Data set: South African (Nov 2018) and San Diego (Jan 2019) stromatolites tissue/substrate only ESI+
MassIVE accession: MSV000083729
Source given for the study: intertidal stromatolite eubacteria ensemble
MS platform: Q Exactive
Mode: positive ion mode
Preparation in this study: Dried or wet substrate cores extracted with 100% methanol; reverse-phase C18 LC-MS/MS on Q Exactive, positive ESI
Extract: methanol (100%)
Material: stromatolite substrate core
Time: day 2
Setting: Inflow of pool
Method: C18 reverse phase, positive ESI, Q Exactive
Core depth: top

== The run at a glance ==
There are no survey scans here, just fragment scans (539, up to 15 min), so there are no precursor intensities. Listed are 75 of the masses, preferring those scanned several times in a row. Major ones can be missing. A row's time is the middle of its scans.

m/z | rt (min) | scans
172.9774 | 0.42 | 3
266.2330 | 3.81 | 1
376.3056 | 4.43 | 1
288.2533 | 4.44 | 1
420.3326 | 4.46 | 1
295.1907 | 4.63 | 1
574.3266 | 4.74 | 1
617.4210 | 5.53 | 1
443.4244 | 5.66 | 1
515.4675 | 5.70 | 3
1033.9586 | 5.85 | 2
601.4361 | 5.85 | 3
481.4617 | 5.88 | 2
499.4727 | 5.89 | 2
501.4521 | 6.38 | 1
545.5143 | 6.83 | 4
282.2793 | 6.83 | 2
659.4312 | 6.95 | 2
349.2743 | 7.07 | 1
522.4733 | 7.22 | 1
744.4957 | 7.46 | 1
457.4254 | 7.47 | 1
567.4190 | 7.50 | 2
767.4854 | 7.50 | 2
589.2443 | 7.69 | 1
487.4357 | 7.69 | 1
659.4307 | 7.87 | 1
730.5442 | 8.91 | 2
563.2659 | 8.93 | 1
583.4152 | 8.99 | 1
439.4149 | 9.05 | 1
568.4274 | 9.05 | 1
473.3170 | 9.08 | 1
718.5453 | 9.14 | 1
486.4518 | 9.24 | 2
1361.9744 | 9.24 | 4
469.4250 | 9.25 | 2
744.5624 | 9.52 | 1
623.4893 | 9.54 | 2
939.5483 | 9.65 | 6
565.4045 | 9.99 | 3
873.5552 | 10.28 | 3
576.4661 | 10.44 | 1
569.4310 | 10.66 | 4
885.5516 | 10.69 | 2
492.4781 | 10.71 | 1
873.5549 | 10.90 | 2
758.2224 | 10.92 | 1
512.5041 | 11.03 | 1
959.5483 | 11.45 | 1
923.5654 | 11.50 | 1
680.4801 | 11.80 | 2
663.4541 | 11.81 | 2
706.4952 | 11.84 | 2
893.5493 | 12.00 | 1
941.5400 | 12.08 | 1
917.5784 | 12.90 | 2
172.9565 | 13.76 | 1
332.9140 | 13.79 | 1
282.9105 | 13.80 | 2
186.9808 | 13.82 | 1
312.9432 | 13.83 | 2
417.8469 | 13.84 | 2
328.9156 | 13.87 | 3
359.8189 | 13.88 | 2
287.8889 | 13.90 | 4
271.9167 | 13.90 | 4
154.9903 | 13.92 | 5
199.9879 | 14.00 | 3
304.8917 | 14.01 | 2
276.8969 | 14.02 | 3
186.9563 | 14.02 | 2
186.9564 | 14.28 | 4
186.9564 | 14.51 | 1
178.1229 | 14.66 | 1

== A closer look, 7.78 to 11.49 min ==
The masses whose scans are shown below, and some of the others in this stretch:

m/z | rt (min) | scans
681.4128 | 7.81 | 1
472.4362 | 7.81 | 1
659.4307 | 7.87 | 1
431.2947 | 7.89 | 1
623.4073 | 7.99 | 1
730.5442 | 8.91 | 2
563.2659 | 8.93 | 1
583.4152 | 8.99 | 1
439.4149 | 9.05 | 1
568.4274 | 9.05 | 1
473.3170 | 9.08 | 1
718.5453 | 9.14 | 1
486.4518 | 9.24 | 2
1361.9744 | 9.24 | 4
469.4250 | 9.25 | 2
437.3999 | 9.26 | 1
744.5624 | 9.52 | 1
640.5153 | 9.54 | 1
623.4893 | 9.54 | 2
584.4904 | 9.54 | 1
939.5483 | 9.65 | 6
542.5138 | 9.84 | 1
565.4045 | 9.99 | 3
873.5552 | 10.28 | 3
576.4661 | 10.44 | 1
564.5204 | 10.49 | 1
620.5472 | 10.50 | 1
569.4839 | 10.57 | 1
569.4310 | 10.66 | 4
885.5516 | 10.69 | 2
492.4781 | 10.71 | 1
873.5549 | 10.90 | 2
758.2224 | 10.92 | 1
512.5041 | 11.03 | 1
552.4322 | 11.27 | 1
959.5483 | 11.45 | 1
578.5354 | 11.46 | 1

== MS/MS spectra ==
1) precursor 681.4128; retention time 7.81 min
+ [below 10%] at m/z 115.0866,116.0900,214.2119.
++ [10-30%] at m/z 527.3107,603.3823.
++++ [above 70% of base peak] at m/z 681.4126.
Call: Best ion formula, uncertain: C42H58NaO6+.

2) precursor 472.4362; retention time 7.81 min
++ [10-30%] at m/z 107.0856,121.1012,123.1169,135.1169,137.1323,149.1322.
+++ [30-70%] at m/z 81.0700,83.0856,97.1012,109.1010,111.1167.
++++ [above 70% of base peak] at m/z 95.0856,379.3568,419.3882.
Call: C28H58NO4+; most likely C28H54O4 as [M+NH4]+. No structure assigned. (p = 0.96).
Peaks: 81.0700: C6H9+; 83.0856: C6H11+; 95.0856: C7H11+; 97.1012: C7H13+; 107.0856: C8H11+; 109.1010: C8H13+; 111.1167: C8H15+; 121.1012: C9H13+; 123.1169: C9H15+; 135.1169: C10H15+; 137.1323: C10H17+; 149.1322: C11H17+; 379.3568: C25H47O2+; 419.3882: C28H51O2+

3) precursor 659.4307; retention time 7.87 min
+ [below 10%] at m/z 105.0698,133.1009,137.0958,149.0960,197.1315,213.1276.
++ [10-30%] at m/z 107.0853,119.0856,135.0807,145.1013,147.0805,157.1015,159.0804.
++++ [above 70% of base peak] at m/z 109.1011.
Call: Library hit: Fucoxanthin; C42H58O6; [M+H]+; CC(=O)OC1CC(C)(C)C(=C=CC(C)=CC=CC(C)=CC=CC=C(C)C=CC=C(C)C(=O)CC23OC2(C)CC(O)CC3(C)C)C(C)(O)C1. Belongs to Prenol lipids.
Peaks: 105.0698: C8H9+; 107.0853: C8H11+; 109.1011: C8H13+; 119.0856: C9H11+; 133.1009: C10H13+; 135.0807: C9H11O+; 137.0958: C9H13O+; 145.1013: C11H13+; 147.0805: C10H11O+; 149.0960: C10H13O+; 157.1015: C12H13+; 159.0804: C11H11O+

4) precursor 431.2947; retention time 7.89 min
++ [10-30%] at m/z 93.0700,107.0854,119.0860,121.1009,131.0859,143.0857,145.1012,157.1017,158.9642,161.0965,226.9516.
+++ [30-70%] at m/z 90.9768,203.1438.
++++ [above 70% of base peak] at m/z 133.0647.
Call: C30H39O2+; most likely C30H38O2 as [M+H]+. No structure assigned. (p = 0.78).
Ranked candidates for C30H38O2 [M+H]+: 0.14 CC(C=O)=CC=CC(C)=CC=CC=C(C)C=CC=C(C)C=CC1=C(C)C(=O)CCC1(C)C (in silico); 0.86 none of these
Peaks: 93.0700: C7H9+; 107.0854: C8H11+; 119.0860: C9H11+; 121.1009: C9H13+; 131.0859: C10H11+; 133.0647: C9H9O+; 143.0857: C11H11+; 145.1012: C11H13+; 157.1017: C12H13+; 161.0965: C11H13O+; 203.1438: C14H19O+

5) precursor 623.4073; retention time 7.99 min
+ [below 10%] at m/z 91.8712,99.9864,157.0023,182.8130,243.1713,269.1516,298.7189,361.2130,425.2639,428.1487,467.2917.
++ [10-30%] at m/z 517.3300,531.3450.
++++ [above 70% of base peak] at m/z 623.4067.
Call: C40H56NaO4+; most likely C40H56O4 as [M+Na]+. No structure assigned. (p = 0.90). Likely class: Prenol lipids.
Ranked candidates for C40H56O4 [M+Na]+: 0.06 violaxanthin, CC(C=CC=C(C)C=CC12OC1(C)CC(O)CC2(C)C)=CC=CC=C(C)C=CC=C(C)C=CC12OC1(C)CC(O)CC2(C)C; 0.05 capsorubin, CC(C=CC=C(C)C=CC(=O)C1(C)CC(O)CC1(C)C)=CC=CC=C(C)C=CC=C(C)C=CC(=O)C1(C)CC(O)CC1(C)C; 0.04 9'-cis-neoxanthin, CC(C=C=C1C(C)(C)CC(O)CC1(C)O)=CC=CC(C)=CC=CC=C(C)C=CC=C(C)C=CC12OC1(C)CC(O)CC2(C)C; 0.85 none of these
Peaks: 243.1713: C15H24NaO+; 269.1516: C16H22NaO2+; 361.2130: C23H30NaO2+; 467.2917: C31H40NaO2+; 623.4067: C40H56NaO4+ (precursor)

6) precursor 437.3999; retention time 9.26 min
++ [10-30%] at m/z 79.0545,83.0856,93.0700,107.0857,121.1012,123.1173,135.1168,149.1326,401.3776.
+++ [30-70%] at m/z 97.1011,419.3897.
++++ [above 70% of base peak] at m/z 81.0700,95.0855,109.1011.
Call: Ion formula C28H53O3+; adduct and structure open. (p = 0.97).
Peaks: 79.0545: C6H7+; 81.0700: C6H9+; 83.0856: C6H11+; 93.0700: C7H9+; 95.0855: C7H11+; 97.1011: C7H13+; 107.0857: C8H11+; 109.1011: C8H13+; 121.1012: C9H13+; 123.1173: C9H15+; 135.1168: C10H15+; 149.1326: C11H17+; 401.3776: C28H49O+; 419.3897: C28H51O2+

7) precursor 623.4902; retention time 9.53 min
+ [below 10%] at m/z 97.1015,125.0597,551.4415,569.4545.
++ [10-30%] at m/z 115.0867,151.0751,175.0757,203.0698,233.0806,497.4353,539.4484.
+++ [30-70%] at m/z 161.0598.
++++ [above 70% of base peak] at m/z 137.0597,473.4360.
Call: C37H67O7+; most likely C37H66O7 as [M+H]+. No structure assigned. (p = 0.75).
Peaks: 97.1015: C7H13+; 125.0597: C7H9O2+; 137.0597: C8H9O2+; 151.0751: C9H11O2+; 161.0598: C10H9O2+; 175.0757: C11H11O2+; 203.0698: C12H11O3+; 233.0806: C13H13O4+; 473.4360: C32H57O2+; 497.4353: C34H57O2+; 539.4484: C36H59O3+; 569.4545: C37H61O4+

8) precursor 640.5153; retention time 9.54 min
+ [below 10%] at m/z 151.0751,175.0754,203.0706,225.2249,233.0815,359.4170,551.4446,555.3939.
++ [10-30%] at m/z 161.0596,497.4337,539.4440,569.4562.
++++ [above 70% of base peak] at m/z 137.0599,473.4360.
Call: Appears at about the same time as scan 7, and together they fit one molecule, C37H66O7, as [M+H]+ there and [M+NH4]+ here. So this ion is probably C37H70NO7+.
Peaks: 137.0599: C8H9O2+; 151.0751: C9H11O2+; 161.0596: C10H9O2+; 175.0754: C11H11O2+; 203.0706: C12H11O3+; 233.0815: C13H13O4+; 473.4360: C32H57O2+; 497.4337: C34H57O2+; 539.4440: C36H59O3+; 551.4446: C37H59O3+; 569.4562: C37H61O4+

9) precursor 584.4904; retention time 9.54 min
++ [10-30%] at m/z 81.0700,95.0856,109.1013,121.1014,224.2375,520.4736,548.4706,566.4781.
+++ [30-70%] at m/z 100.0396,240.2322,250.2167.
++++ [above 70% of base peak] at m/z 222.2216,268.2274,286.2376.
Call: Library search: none. Candidate ion formulas, none certain: C34H66NO6+ 0.84. The first would be C34H65NO6 as [M+H]+. Assuming C34H66NO6+: fragment formulas: 566.4781 C34H64NO5+, 520.4736 C33H62NO3+, 286.2376 C16H32NO3+, 268.2274 C16H30NO2+, 250.2167 C16H28NO+, 240.2322 C15H30NO+, 224.2375 C15H30N+, 222.2216 C15H28N+, 121.1014 C9H13+, 109.1013 C8H13+, 100.0396 C4H6NO2+, 95.0856 C7H11+, 81.0700 C6H9+. Precursor loses H2O to 566.4781, 2 H2O to 548.4706, CH2O2 + H2O to 520.4736.

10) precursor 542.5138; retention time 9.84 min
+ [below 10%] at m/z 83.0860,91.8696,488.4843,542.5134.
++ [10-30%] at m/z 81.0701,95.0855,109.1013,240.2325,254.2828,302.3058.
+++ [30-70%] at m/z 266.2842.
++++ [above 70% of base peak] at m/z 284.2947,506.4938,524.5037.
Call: C33H68NO4+; most likely C33H67NO4 as [M+H]+. No structure assigned. (p = 0.97). Likely class: Sphingolipids.
Peaks: 81.0701: C6H9+; 83.0860: C6H11+; 95.0855: C7H11+; 109.1013: C8H13+; 240.2325: C15H30NO+; 266.2842: C18H36N+; 284.2947: C18H38NO+; 302.3058: C18H40NO2+; 488.4843: C33H62NO+; 506.4938: C33H64NO2+; 524.5037: C33H66NO3+; 542.5134: C33H68NO4+ (precursor)

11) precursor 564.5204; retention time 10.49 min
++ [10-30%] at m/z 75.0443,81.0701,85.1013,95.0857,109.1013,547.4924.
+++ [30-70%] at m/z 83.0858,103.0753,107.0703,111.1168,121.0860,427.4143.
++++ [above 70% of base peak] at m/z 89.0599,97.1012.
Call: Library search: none. Formula: undetermined. Precursor loses NH3 to 547.4924. By mass alone: 121.0860 C5H13O3+, 111.1168 C8H15+, 109.1013 C8H13+, 107.0703 C4H11O3+, 103.0753 C5H11O2+, 97.1012 C7H13+, 95.0857 C7H11+, 89.0599 C4H9O2+, 85.1013 C6H13+, 83.0858 C6H11+, 81.0701 C6H9+, 75.0443 C3H7O2+. Commonly read as 89.0599 (polyethylene glycol unit), though other structures fit.

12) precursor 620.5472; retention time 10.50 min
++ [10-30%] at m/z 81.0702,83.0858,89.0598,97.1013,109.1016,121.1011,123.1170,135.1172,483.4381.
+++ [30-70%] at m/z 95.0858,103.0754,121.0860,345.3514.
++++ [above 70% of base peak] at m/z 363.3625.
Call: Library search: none. Formula: undetermined. By mass alone: 135.1172 C10H15+, 123.1170 C9H15+, 121.1011 C9H13+, 121.0860 C5H13O3+, 109.1016 C8H13+, 103.0754 C5H11O2+, 97.1013 C7H13+, 95.0858 C7H11+, 89.0598 C4H9O2+, 83.0858 C6H11+, 81.0702 C6H9+. Commonly read as 89.0598 (polyethylene glycol unit), though other structures fit.

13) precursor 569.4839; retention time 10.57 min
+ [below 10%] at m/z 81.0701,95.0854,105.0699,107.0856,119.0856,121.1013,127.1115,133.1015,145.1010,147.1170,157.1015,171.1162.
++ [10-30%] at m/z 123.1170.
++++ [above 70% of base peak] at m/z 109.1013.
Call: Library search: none. Formula: undetermined. By mass alone: 171.1162 C13H15+, 157.1015 C12H13+, 147.1170 C11H15+, 145.1010 C11H13+, 133.1015 C10H13+, 123.1170 C9H15+, 121.1013 C9H13+, 119.0856 C9H11+, 109.1013 C8H13+, 107.0856 C8H11+, 105.0699 C8H9+, 95.0854 C7H11+, 81.0701 C6H9+.

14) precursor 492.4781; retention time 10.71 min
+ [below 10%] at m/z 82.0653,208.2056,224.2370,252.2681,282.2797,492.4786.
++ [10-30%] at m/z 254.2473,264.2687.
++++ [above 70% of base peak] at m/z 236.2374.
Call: Tentatively the lipid Cer 32:1;O2 (C32H63NO3, [M+H-H2O]+). (p = 0.60).
Peaks: 82.0653: C5H8N+; 224.2370: C15H30N+; 236.2374: C16H30N+; 254.2473: C16H32NO+; 264.2687: C18H34N+; 492.4786: C32H62NO2+ (precursor)

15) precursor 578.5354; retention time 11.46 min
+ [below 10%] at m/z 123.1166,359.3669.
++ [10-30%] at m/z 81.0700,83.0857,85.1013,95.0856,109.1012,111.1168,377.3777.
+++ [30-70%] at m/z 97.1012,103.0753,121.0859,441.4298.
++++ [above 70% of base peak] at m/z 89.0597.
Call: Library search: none. Formula: undetermined. By mass alone: 123.1166 C9H15+, 121.0859 C5H13O3+, 111.1168 C8H15+, 109.1012 C8H13+, 103.0753 C5H11O2+, 97.1012 C7H13+, 95.0856 C7H11+, 89.0597 C4H9O2+, 85.1013 C6H13+, 83.0857 C6H11+, 81.0700 C6H9+. Commonly read as 89.0597 (polyethylene glycol unit), though other structures fit.

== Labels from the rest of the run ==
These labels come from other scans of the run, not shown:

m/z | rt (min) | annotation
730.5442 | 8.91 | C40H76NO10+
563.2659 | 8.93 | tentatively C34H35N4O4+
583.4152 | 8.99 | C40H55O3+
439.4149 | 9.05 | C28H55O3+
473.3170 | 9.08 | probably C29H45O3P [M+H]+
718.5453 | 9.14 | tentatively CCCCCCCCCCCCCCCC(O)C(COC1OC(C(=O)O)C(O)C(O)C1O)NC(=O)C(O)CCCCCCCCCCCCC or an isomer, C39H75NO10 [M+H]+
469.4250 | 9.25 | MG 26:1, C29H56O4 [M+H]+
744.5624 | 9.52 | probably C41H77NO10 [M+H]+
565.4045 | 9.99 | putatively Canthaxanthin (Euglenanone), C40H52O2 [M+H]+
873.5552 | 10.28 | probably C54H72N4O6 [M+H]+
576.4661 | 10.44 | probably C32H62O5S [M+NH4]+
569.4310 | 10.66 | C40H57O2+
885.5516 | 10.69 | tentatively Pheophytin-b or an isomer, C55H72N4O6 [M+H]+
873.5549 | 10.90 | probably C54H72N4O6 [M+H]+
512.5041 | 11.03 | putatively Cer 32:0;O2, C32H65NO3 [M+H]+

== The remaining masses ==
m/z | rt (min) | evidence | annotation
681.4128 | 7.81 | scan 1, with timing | probably [M+Na]+ of the molecule that gives 659.4307 (putatively Fucoxanthin)
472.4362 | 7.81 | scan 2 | probably C28H54O4 [M+NH4]+
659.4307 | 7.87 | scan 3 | putatively Fucoxanthin, C42H58O6 [M+H]+
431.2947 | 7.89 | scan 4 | probably C30H38O2 [M+H]+
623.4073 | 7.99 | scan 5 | probably C40H56O4 [M+Na]+
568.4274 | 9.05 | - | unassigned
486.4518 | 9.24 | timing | probably [M+NH4]+ of the molecule that gives 469.4250 (MG 26:1)
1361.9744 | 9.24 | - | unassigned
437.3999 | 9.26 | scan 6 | C28H53O3+
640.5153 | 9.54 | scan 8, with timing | probably [M+NH4]+ of the molecule that gives 623.4893 (C37H66O7)
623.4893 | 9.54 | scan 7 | probably C37H66O7 [M+H]+
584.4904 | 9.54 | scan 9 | unassigned
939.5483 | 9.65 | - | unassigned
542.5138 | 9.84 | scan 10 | probably C33H67NO4 [M+H]+
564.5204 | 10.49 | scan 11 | unassigned
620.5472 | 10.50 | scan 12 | unassigned
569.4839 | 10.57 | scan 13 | unassigned
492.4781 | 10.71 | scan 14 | tentatively Cer 32:1;O2, C32H63NO3 [M+H-H2O]+
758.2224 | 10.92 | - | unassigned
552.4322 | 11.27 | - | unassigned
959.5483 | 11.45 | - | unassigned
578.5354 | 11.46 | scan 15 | unassigned

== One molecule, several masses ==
- At 7.87 min, 2 masses probably come from one molecule, putatively Fucoxanthin (C42H58O6): 659.4307 [M+H]+ and 681.4128 [M+Na]+.
- At 9.25 min, 2 masses probably come from one molecule, MG 26:1 (C29H56O4): 469.4250 [M+H]+ and 486.4518 [M+NH4]+.
- At 9.54 min, 2 masses probably come from one molecule, C37H66O7: 623.4893 [M+H]+ and 640.5153 [M+NH4]+.